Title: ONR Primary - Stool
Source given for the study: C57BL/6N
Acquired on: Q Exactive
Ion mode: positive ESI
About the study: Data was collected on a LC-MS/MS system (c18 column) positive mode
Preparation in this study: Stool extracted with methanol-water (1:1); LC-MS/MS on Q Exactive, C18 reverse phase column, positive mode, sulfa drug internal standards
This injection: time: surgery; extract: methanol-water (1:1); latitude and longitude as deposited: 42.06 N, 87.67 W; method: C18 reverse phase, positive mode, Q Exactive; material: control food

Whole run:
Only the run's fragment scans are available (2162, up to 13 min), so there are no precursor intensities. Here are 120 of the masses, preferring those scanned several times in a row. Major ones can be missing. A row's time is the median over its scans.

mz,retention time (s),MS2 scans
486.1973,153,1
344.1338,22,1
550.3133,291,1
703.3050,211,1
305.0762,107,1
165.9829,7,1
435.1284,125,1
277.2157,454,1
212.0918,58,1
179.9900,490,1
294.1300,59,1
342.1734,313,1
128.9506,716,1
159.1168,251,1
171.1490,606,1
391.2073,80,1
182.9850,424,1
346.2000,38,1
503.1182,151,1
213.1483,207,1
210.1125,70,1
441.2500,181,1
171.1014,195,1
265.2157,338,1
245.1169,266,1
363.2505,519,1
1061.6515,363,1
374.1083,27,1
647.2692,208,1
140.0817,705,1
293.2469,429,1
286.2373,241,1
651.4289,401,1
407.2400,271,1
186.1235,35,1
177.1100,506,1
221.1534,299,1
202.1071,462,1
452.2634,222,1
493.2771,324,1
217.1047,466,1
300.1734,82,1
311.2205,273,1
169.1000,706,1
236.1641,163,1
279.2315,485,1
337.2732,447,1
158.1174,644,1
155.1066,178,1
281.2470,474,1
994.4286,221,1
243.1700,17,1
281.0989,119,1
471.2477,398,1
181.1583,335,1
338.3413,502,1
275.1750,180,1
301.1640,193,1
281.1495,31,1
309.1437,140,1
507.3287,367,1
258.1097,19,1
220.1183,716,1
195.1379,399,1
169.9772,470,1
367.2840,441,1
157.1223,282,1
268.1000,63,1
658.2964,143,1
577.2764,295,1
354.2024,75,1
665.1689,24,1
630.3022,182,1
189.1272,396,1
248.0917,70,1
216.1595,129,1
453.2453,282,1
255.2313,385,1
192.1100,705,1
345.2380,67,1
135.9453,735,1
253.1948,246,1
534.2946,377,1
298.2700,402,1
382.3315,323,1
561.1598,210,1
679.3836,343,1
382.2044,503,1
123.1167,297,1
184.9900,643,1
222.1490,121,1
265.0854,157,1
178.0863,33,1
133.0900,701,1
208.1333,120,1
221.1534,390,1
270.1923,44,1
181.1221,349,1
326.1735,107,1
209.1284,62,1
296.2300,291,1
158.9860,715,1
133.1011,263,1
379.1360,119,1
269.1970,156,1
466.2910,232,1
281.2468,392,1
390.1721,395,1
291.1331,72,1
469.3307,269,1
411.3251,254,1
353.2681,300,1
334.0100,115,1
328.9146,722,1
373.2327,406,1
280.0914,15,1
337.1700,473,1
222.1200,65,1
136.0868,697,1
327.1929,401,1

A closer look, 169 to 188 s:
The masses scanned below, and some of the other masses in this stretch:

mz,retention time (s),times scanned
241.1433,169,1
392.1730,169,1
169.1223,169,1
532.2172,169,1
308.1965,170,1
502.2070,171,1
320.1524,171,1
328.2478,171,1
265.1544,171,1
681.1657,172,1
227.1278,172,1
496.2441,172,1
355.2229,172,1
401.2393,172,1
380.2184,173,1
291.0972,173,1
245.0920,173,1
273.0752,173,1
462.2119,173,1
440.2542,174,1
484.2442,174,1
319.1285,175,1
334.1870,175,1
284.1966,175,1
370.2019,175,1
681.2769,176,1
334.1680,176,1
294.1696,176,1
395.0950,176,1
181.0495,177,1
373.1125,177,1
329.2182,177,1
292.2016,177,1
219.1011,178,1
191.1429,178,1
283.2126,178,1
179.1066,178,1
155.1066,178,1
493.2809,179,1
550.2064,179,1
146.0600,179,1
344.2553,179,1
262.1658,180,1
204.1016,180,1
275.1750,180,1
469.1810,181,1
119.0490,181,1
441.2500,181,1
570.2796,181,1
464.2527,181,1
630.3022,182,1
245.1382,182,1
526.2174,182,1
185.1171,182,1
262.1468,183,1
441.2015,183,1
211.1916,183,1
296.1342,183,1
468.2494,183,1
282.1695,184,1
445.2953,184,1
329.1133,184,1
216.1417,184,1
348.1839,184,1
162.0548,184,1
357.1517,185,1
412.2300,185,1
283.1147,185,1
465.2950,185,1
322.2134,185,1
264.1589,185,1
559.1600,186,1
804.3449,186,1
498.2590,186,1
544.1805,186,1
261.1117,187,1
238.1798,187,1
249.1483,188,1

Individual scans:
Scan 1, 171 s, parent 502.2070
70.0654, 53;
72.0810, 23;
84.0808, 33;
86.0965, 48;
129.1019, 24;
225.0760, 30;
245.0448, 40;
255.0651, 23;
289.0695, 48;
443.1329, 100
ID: Formula candidates: C26H32NO9+ 0.85. If C26H32NO9+: fragment formulas: 443.1329 C23H23O9+, 289.0695 C15H13O6+, 255.0651 C15H11O4+, 245.0448 C13H9O5+, 225.0760 C11H13O5+. Losses from the precursor: C3H9N to 443.1329.

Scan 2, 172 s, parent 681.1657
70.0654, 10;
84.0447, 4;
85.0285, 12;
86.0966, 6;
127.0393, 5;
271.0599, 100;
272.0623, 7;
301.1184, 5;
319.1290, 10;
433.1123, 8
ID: Tentatively O=C(O)CC(=O)OCC1OC(Oc2ccc(-c3cc(=O)c4c(O)cc(OC5OC(CO)C(O)C(O)C5O)cc4o3)cc2)C(O)C(O)C1O or a related isomer (C30H32O18, [M+H]+). (p = 0.52).
Peak formulas, by exact mass: 85.0285 = C4H5O2+; 127.0393 = C6H7O3+; 271.0599 = C15H11O5+; 433.1123 = C21H21O10+

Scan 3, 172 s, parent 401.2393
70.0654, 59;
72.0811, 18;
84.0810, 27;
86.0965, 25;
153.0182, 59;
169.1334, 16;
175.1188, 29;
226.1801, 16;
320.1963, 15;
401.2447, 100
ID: Small ions: 169.1334 C9H17N2O+, 86.0965 C5H12N+, 84.0810 C5H10N+, 72.0811 C4H10N+, 70.0654 C4H8N+. Possible markers: 86.0965 (leucine or isoleucine immonium), 84.0810 (lysine or pipecolate immonium), 70.0654 (proline immonium).

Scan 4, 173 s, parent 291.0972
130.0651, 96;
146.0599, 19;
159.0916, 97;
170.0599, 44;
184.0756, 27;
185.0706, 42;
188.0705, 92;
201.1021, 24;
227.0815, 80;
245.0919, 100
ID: Tentatively Malonyltryptophan, O=C(O)CC(=O)NC(Cc1c[nH]c2ccccc12)C(=O)O (C14H14N2O5, [M+H]+). (p = 0.68). Class: Carboxylic acids and derivatives.
Peak formulas, by exact mass: 130.0651 = C9H8N+; 146.0599 = C9H8NO+; 159.0916 = C10H11N2+; 170.0599 = C11H8NO+; 184.0756 = C12H10NO+; 185.0706 = C11H9N2O+; 188.0705 = C11H10NO2+; 201.1021 = C12H13N2O+ (loss of C2H2O4); 227.0815 = C13H11N2O2+ (loss of CH2O2 + H2O); 245.0919 = C13H13N2O3+ (loss of CH2O2)
Candidates for C14H14N2O5 [M+H]+, with the chance of each: Malonyltryptophan, O=C(O)CC(=O)NC(Cc1c[nH]c2ccccc12)C(=O)O: 0.68; not listed: 0.32

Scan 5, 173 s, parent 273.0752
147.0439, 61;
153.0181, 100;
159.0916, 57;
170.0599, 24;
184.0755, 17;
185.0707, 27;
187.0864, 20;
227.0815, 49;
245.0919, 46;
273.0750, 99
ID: Not annotated.

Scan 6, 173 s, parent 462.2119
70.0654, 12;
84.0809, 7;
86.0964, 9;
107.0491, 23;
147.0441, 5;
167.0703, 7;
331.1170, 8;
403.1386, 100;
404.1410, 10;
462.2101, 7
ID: Best ion formula, uncertain: C24H32NO8+. This ion alone may not settle the call. (p = 0.87).
Peak formulas, by exact mass: 70.0654 = C4H8N+; 84.0809 = C5H10N+; 86.0964 = C5H12N+; 107.0491 = C7H7O+; 147.0441 = C9H7O2+; 167.0703 = C9H11O3+; 331.1170 = C18H19O6+; 403.1386 = C21H23O8+ (loss of C3H9N); 462.2101 = precursor

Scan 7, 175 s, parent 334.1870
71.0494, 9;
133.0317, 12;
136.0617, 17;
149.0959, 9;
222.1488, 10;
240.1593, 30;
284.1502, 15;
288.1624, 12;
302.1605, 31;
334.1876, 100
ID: Ion C16H24N5O3+, likely [M+H]+ of C16H23N5O3; structure open. This scan alone may not settle the call. (p = 0.88).
Peak formulas, by exact mass: 71.0494 = C4H7O+; 136.0617 = C5H6N5+; 149.0959 = C10H13O+; 222.1488 = C13H20NO2+; 240.1593 = C13H22NO3+ (loss of C3H2N4); 284.1502 = C15H18N5O+; 302.1605 = C15H20N5O2+ (loss of CH4O); 334.1876 = precursor
Candidates for C16H23N5O3 [M+H]+, with the chance of each: O=C(O)CCCCCCCCCC(=O)Nc1ncnc2nc[nH]c12 (in silico): 0.17; not listed: 0.83

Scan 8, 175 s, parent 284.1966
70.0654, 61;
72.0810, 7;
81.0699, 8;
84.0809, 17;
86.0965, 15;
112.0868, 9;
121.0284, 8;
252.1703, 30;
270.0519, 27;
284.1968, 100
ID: Best ion formula, uncertain: C14H26N3O3+. This ion alone may not settle the call. (p = 0.57).
Peak formulas, by exact mass: 70.0654 = C4H8N+; 72.0810 = C4H10N+; 81.0699 = C6H9+; 84.0809 = C5H10N+; 86.0965 = C5H12N+; 112.0868 = C5H10N3+; 121.0284 = C7H5O2+; 252.1703 = C13H22N3O2+ (loss of CH4O); 284.1968 = precursor

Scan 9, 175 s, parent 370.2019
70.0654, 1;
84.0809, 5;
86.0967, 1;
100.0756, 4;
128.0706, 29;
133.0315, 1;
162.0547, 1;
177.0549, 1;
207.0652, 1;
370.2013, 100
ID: Formula candidates: C22H28NO4+ 0.43. Small ions: 128.0706 C6H10NO2+, 100.0756 C5H10NO+, 84.0809 C5H10N+. Possible markers: 84.0809 (lysine or pipecolate immonium).

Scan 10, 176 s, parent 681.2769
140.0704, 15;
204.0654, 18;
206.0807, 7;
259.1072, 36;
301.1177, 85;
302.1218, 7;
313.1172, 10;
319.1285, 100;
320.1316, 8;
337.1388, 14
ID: Small ions: 140.0704 C7H10NO2+.

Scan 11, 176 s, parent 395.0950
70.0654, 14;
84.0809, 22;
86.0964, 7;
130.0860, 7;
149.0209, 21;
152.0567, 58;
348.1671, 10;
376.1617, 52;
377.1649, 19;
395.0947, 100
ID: Small ions: 130.0860 C6H12NO2+, 86.0964 C5H12N+, 84.0809 C5H10N+, 70.0654 C4H8N+. Possible markers: 84.0809 (lysine or pipecolate immonium), 70.0654 (proline immonium).

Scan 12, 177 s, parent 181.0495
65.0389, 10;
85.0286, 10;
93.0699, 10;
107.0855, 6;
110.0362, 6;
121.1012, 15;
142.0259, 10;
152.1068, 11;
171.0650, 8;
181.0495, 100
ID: Small ions: 93.0699 C7H9+, 85.0286 C4H5O2+, 65.0389 C5H5+.

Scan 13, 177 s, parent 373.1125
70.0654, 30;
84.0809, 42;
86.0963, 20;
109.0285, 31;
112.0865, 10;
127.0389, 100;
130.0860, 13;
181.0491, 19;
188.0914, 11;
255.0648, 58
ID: Small ions: 130.0860 C6H12NO2+, 127.0389 C6H7O3+, 112.0865 C5H10N3+, 109.0285 C6H5O2+, 86.0963 C5H12N+, 84.0809 C5H10N+, 70.0654 C4H8N+. Possible markers: 86.0963 (leucine or isoleucine immonium), 84.0809 (lysine or pipecolate immonium), 70.0654 (proline immonium).

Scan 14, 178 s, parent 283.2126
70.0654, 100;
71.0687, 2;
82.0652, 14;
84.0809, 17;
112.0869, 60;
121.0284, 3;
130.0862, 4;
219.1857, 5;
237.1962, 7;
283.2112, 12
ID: Formula candidates: C14H27N4O2+ 0.73. If right, neutral C14H26N4O2, [M+H]+. If C14H27N4O2+: fragment formulas: 130.0862 C6H12NO2+, 112.0869 C5H10N3+, 84.0809 C5H10N+, 82.0652 C5H8N+, 70.0654 C4H8N+.

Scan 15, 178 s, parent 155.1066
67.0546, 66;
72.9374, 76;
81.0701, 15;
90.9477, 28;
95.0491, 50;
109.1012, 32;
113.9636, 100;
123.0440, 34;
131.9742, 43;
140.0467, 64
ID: Ion C9H15O2+, likely [M+H]+ of C9H14O2; structure open. Some main peaks are unassigned, so the spectrum may be mixed.

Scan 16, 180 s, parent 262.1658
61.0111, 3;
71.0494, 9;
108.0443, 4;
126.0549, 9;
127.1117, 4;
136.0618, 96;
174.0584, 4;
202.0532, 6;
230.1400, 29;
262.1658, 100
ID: Formula candidates: C13H20N5O+ 0.40. Losses from the precursor: CH4O to 230.1400. Small ions: 136.0618 C5H6N5+, 71.0494 C4H7O+. Possible markers: 136.0618 (protonated adenine).

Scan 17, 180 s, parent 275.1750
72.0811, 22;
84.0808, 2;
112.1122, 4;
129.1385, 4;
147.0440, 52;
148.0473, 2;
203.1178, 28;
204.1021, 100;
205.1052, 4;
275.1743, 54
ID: Best ion formula, uncertain: C16H23N2O2+. (p = 0.79).
Peak formulas, by exact mass: 72.0811 = C4H10N+; 112.1122 = C7H14N+; 147.0440 = C9H7O2+; 203.1178 = C12H15N2O+ (loss of C4H8O); 204.1021 = C12H14NO2+ (loss of C4H9N); 275.1743 = precursor

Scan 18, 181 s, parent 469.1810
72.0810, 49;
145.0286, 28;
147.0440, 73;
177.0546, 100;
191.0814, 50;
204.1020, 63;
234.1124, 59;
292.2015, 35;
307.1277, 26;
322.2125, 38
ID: Losses from the precursor: C6H10O5 to 307.1277. Small ions: 72.0810 C4H10N+.

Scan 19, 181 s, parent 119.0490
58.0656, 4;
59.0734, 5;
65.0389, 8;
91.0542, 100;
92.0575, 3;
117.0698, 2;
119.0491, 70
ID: Composition C8H7O+; not identified further. (p = 1.00).
Peak formulas, by exact mass: 65.0389 = C5H5+ (loss of C3H2O); 91.0542 = C7H7+ (loss of CO); 119.0491 = precursor

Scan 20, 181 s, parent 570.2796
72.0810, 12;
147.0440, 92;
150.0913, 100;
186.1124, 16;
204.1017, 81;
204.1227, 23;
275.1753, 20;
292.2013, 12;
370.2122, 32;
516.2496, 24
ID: Ion C30H40N3O8+, likely [M+H]+ of C30H39N3O8; structure open. (p = 0.74).
Peak formulas, by exact mass: 72.0810 = C4H10N+; 147.0440 = C9H7O2+; 150.0913 = C9H12NO+; 186.1124 = C9H16NO3+; 204.1017 = C12H14NO2+; 204.1227 = C9H18NO4+; 275.1753 = C16H23N2O2+; 292.2013 = C16H26N3O2+; 370.2122 = C21H28N3O3+; 516.2496 = C30H34N3O5+ (loss of 3 H2O)

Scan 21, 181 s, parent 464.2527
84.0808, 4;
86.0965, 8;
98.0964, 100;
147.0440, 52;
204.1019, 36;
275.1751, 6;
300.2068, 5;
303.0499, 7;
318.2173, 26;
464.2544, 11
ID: Ion C27H34N3O4+, likely [M+H]+ of C27H33N3O4; structure open. (p = 0.86).
Peak formulas, by exact mass: 84.0808 = C5H10N+; 86.0965 = C5H12N+; 98.0964 = C6H12N+; 147.0440 = C9H7O2+; 204.1019 = C12H14NO2+; 275.1751 = C16H23N2O2+; 300.2068 = C18H26N3O+; 318.2173 = C18H28N3O2+; 464.2544 = precursor

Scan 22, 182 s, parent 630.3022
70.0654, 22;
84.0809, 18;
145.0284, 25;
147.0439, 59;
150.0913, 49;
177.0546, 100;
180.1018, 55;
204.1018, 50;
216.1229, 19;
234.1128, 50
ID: Ion C32H44N3O10+, likely [M+H]+ of C32H43N3O10; structure open. (p = 0.86).
Peak formulas, by exact mass: 70.0654 = C4H8N+; 84.0809 = C5H10N+; 145.0284 = C9H5O2+; 147.0439 = C9H7O2+; 150.0913 = C9H12NO+; 177.0546 = C10H9O3+; 180.1018 = C10H14NO2+; 204.1018 = C12H14NO2+; 216.1229 = C10H18NO4+; 234.1128 = C13H16NO3+

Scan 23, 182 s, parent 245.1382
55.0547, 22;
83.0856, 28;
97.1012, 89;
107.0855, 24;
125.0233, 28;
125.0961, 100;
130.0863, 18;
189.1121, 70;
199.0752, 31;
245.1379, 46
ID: Losses from the precursor: C6H10O5 to 83.0856. Small ions: 125.0961 C8H13O+, 107.0855 C8H11+, 97.1012 C7H13+, 83.0856 C6H11+, 55.0547 C4H7+.

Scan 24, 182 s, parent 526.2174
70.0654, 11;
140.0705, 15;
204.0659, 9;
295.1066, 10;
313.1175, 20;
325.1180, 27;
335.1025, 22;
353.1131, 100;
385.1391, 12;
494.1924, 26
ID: Best ion formula, uncertain: C27H32N3O8+. (p = 0.66).
Peak formulas, by exact mass: 70.0654 = C4H8N+; 140.0705 = C7H10NO2+; 204.0659 = C11H10NO3+; 295.1066 = C17H15N2O3+; 313.1175 = C17H17N2O4+; 325.1180 = C18H17N2O4+; 335.1025 = C19H15N2O4+; 353.1131 = C19H17N2O5+; 385.1391 = C20H21N2O6+; 494.1924 = C26H28N3O7+ (loss of CH4O)

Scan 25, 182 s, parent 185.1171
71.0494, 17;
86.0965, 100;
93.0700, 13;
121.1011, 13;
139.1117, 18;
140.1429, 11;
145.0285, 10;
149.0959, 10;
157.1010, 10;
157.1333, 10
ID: Losses from the precursor: CH2O2 to 139.1117, CH2O2 + H2O to 121.1011. Small ions: 139.1117 C9H15O+, 121.1011 C9H13+, 93.0700 C7H9+, 71.0494 C4H7O+.

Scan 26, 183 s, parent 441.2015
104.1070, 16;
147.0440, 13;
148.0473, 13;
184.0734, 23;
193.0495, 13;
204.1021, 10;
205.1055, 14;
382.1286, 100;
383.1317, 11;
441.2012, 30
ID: Best ion formula, uncertain: C24H29N2O6+. (p = 0.53).
Peak formulas, by exact mass: 104.1070 = C5H14NO+; 147.0440 = C9H7O2+; 193.0495 = C10H9O4+; 204.1021 = C12H14NO2+; 382.1286 = C21H20NO6+ (loss of C3H9N); 441.2012 = precursor

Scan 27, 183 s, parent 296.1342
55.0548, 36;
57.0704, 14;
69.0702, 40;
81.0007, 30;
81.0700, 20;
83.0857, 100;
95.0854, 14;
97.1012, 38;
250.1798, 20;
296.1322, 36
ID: Formula candidates: C12H26NO3S2+ 0.68; C11H22NO8+ 0.32. If right, neutral C12H25NO3S2, [M+H]+. If C12H26NO3S2+: fragment formulas: 97.1012 C7H13+, 95.0854 C7H11+, 83.0857 C6H11+, 81.0700 C6H9+, 81.0007 CH5O2S+, 69.0702 C5H9+, 57.0704 C4H9+, 55.0548 C4H7+.

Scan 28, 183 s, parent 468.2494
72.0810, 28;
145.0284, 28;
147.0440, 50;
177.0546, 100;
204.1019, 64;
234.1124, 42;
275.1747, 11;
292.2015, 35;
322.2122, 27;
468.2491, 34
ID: Tentatively COc1cc(C=CC(=O)NCCCCN(CCCN)C(=O)C=Cc2ccc(O)cc2)ccc1O or a related isomer (C26H33N3O5, [M+H]+). (p = 0.53). Class: Cinnamic acids and derivatives.
Peak formulas, by exact mass: 72.0810 = C4H10N+; 145.0284 = C9H5O2+; 147.0440 = C9H7O2+; 177.0546 = C10H9O3+; 204.1019 = C12H14NO2+; 234.1124 = C13H16NO3+; 275.1747 = C16H23N2O2+; 292.2015 = C16H26N3O2+; 322.2122 = C17H28N3O3+; 468.2491 = precursor
Candidates for C26H33N3O5 [M+H]+, with the chance of each: COc1cc(C=CC(=O)NCCCCN(CCCN)C(=O)C=Cc2ccc(O)cc2)ccc1O: 0.12; COc1cc(C=CC(=O)NCCCCNCCCNC(=O)C=Cc2ccc(O)cc2)ccc1O: 0.11; COc1cc(C=CC(=O)N(CCCCN)CCCNC(=O)C=Cc2ccc(O)cc2)ccc1O: 0.10; COc1cc(C=CC(=O)NCCCNCCCCNC(=O)C=Cc2ccc(O)cc2)ccc1O: 0.05; not listed: 0.62

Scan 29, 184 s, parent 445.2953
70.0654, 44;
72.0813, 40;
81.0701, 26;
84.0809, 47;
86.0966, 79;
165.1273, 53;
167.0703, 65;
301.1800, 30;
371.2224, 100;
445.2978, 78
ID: Small ions: 165.1273 C11H17O+, 86.0966 C5H12N+, 84.0809 C5H10N+, 81.0701 C6H9+, 72.0813 C4H10N+, 70.0654 C4H8N+. Possible markers: 86.0966 (leucine or isoleucine immonium), 84.0809 (lysine or pipecolate immonium), 70.0654 (proline immonium).

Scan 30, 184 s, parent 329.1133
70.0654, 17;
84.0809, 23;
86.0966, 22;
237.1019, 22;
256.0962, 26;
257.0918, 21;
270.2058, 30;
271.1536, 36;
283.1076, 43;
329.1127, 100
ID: Ion C17H17N2O5+, likely [M+H]+ of C17H16N2O5; structure open. This scan alone may not settle the call. (p = 0.76).
Peak formulas, by exact mass: 70.0654 = C4H8N+; 84.0809 = C5H10N+; 237.1019 = C15H13N2O+ (loss of C2H4O4); 256.0962 = C15H14NO3+ (loss of C2H3NO2); 257.0918 = C14H13N2O3+ (loss of C3H4O2); 283.1076 = C16H15N2O3+ (loss of CH2O2); 329.1127 = precursor

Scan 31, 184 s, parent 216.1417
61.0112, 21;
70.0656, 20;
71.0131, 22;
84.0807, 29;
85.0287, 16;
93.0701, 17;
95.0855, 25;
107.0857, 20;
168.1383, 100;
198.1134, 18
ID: Formula candidates: C11H22NOS+ 0.66. If right, neutral C11H21NOS, [M+H]+. If C11H22NOS+: fragment formulas: 168.1383 C10H18NO+, 107.0857 C8H11+, 95.0855 C7H11+, 93.0701 C7H9+, 84.0807 C5H10N+, 70.0656 C4H8N+, 61.0112 C2H5S+. Losses from the precursor: CH4S to 168.1383.

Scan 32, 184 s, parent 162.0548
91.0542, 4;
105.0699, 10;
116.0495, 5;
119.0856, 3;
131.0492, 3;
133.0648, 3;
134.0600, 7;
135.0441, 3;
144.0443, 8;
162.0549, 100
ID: Ion C9H8NO2+, likely [M+H]+ of C9H7NO2; structure open. (p = 0.94).
Peak formulas, by exact mass: 91.0542 = C7H7+ (loss of C2HNO2); 116.0495 = C8H6N+ (loss of CH2O2); 134.0600 = C8H8NO+ (loss of CO); 135.0441 = C8H7O2+ (loss of HCN); 144.0443 = C9H6NO+ (loss of H2O); 162.0549 = precursor
Candidates for C9H7NO2 [M+H]+, with the chance of each: 4,6-Dihydroxyquinoline, O=c1cc[nH]c2ccc(O)cc12: 0.07; 1,5-isoquinolinediol, O=c1[nH]ccc2c(O)cccc12: 0.06; quinoline-2,6-diol, Oc1ccc2nc(O)ccc2c1: 0.06; not listed: 0.81

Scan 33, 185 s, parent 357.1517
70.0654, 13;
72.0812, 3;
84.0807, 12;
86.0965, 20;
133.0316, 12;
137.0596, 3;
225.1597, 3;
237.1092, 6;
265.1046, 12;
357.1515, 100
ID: Small ions: 86.0965 C5H12N+, 84.0807 C5H10N+, 72.0812 C4H10N+, 70.0654 C4H8N+. Possible markers: 86.0965 (leucine or isoleucine immonium), 84.0807 (lysine or pipecolate immonium), 70.0654 (proline immonium).

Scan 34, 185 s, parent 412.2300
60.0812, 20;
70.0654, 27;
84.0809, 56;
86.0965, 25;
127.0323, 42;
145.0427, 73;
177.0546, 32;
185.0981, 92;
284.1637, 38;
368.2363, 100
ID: Small ions: 86.0965 C5H12N+, 84.0809 C5H10N+, 70.0654 C4H8N+, 60.0812 C3H10N+. Possible markers: 84.0809 (lysine or pipecolate immonium), 70.0654 (proline immonium).

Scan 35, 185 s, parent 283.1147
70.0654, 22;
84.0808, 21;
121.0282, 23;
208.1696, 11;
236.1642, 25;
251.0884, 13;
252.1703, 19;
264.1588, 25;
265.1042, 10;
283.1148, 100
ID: Losses from the precursor: H2O to 265.1042, CH4O to 251.0884. Small ions: 84.0808 C5H10N+, 70.0654 C4H8N+. Possible markers: 84.0808 (lysine or pipecolate immonium), 70.0654 (proline immonium).

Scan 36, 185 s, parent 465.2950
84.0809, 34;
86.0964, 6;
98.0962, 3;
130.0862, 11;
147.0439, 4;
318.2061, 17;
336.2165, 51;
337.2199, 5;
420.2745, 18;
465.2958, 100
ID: Formula candidates: C25H41N2O6+ 0.67. If C25H41N2O6+: fragments: 420.2745 C24H38NO5+, 336.2165 C19H30NO4+, 318.2061 C19H28NO3+, 147.0439 C9H7O2+, 130.0862 C6H12NO2+, 98.0962 C6H12N+, 86.0964 C5H12N+, 84.0809 C5H10N+. Losses from the precursor: CH3NO to 420.2745.

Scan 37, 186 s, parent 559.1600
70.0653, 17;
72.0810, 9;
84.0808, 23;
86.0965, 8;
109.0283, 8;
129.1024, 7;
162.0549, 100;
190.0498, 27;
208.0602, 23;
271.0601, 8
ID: Small ions: 129.1024 C6H13N2O+, 109.0283 C6H5O2+, 86.0965 C5H12N+, 84.0808 C5H10N+, 72.0810 C4H10N+, 70.0653 C4H8N+. Possible markers: 84.0808 (lysine or pipecolate immonium), 70.0653 (proline immonium).

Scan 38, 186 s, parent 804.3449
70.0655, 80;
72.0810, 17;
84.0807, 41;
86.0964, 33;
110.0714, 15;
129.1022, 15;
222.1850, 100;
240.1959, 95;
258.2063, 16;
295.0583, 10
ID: Small ions: 129.1022 C6H13N2O+, 110.0714 C5H8N3+, 86.0964 C5H12N+, 84.0807 C5H10N+, 72.0810 C4H10N+, 70.0655 C4H8N+. Possible markers: 86.0964 (leucine or isoleucine immonium), 84.0807 (lysine or pipecolate immonium), 70.0655 (proline immonium).

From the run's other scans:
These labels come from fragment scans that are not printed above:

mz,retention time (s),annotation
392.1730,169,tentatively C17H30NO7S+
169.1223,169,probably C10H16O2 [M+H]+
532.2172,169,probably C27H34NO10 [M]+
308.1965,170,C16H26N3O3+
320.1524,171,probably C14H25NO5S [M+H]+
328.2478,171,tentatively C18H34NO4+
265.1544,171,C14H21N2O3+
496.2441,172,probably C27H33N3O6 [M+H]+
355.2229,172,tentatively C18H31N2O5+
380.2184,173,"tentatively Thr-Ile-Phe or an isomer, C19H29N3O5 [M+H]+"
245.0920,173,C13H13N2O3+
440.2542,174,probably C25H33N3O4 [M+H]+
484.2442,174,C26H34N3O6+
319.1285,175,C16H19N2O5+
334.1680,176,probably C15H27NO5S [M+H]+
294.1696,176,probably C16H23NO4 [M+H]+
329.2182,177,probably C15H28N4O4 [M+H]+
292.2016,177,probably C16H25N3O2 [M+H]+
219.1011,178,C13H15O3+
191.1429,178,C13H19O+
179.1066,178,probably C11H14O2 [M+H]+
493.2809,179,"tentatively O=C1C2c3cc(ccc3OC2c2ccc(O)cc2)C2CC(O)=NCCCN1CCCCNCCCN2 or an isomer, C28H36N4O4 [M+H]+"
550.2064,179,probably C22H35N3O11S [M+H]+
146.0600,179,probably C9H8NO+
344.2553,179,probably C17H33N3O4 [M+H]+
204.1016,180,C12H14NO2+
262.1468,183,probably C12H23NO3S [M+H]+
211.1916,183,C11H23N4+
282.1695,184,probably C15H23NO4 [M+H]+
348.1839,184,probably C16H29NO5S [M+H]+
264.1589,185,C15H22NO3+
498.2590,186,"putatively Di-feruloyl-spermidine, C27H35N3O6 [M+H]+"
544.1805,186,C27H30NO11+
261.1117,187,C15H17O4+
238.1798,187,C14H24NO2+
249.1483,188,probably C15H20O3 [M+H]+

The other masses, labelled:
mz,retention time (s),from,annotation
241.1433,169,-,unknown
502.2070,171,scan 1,unknown
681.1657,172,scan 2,"tentatively O=C(O)CC(=O)OCC1OC(Oc2ccc(-c3cc(=O)c4c(O)cc(OC5OC(CO)C(O)C(O)C5O)cc4o3)cc2)C(O)C(O)C1O or an isomer, C30H32O18 [M+H]+"
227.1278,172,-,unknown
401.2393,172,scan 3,unknown
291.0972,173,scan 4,"tentatively Malonyltryptophan, C14H14N2O5 [M+H]+"
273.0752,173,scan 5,unknown
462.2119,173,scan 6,tentatively C24H32NO8+
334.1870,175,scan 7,probably C16H23N5O3 [M+H]+
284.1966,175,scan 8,tentatively C14H26N3O3+
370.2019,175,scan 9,unknown
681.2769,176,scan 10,unknown
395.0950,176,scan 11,unknown
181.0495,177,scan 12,unknown
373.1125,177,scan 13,unknown
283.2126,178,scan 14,unknown
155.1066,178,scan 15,probably C9H14O2 [M+H]+ (the spectrum may be mixed)
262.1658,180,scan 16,unknown
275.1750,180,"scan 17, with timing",probably [M+H-NH3]+ of the molecule that gives 292.2016 (C16H25N3O2)
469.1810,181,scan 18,unknown
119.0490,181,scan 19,C8H7O+
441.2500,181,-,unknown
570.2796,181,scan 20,probably C30H39N3O8 [M+H]+
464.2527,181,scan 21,probably C27H33N3O4 [M+H]+
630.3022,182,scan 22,probably C32H43N3O10 [M+H]+
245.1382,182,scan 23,unknown
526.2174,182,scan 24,tentatively C27H32N3O8+
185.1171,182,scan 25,unknown
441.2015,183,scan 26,tentatively C24H29N2O6+
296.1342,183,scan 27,unknown
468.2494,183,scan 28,"tentatively COc1cc(C=CC(=O)NCCCCN(CCCN)C(=O)C=Cc2ccc(O)cc2)ccc1O or an isomer, C26H33N3O5 [M+H]+"
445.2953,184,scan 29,unknown
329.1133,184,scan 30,probably C17H16N2O5 [M+H]+
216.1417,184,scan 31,unknown
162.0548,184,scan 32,probably C9H7NO2 [M+H]+
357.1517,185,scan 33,unknown
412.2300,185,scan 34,unknown
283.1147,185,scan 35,unknown
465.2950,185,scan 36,unknown
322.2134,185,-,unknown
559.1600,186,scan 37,unknown
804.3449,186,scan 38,unknown

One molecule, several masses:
- At 177 s, 2 masses probably come from one molecule, C16H25N3O2: 292.2016 [M+H]+ and 275.1750 [M+H-NH3]+.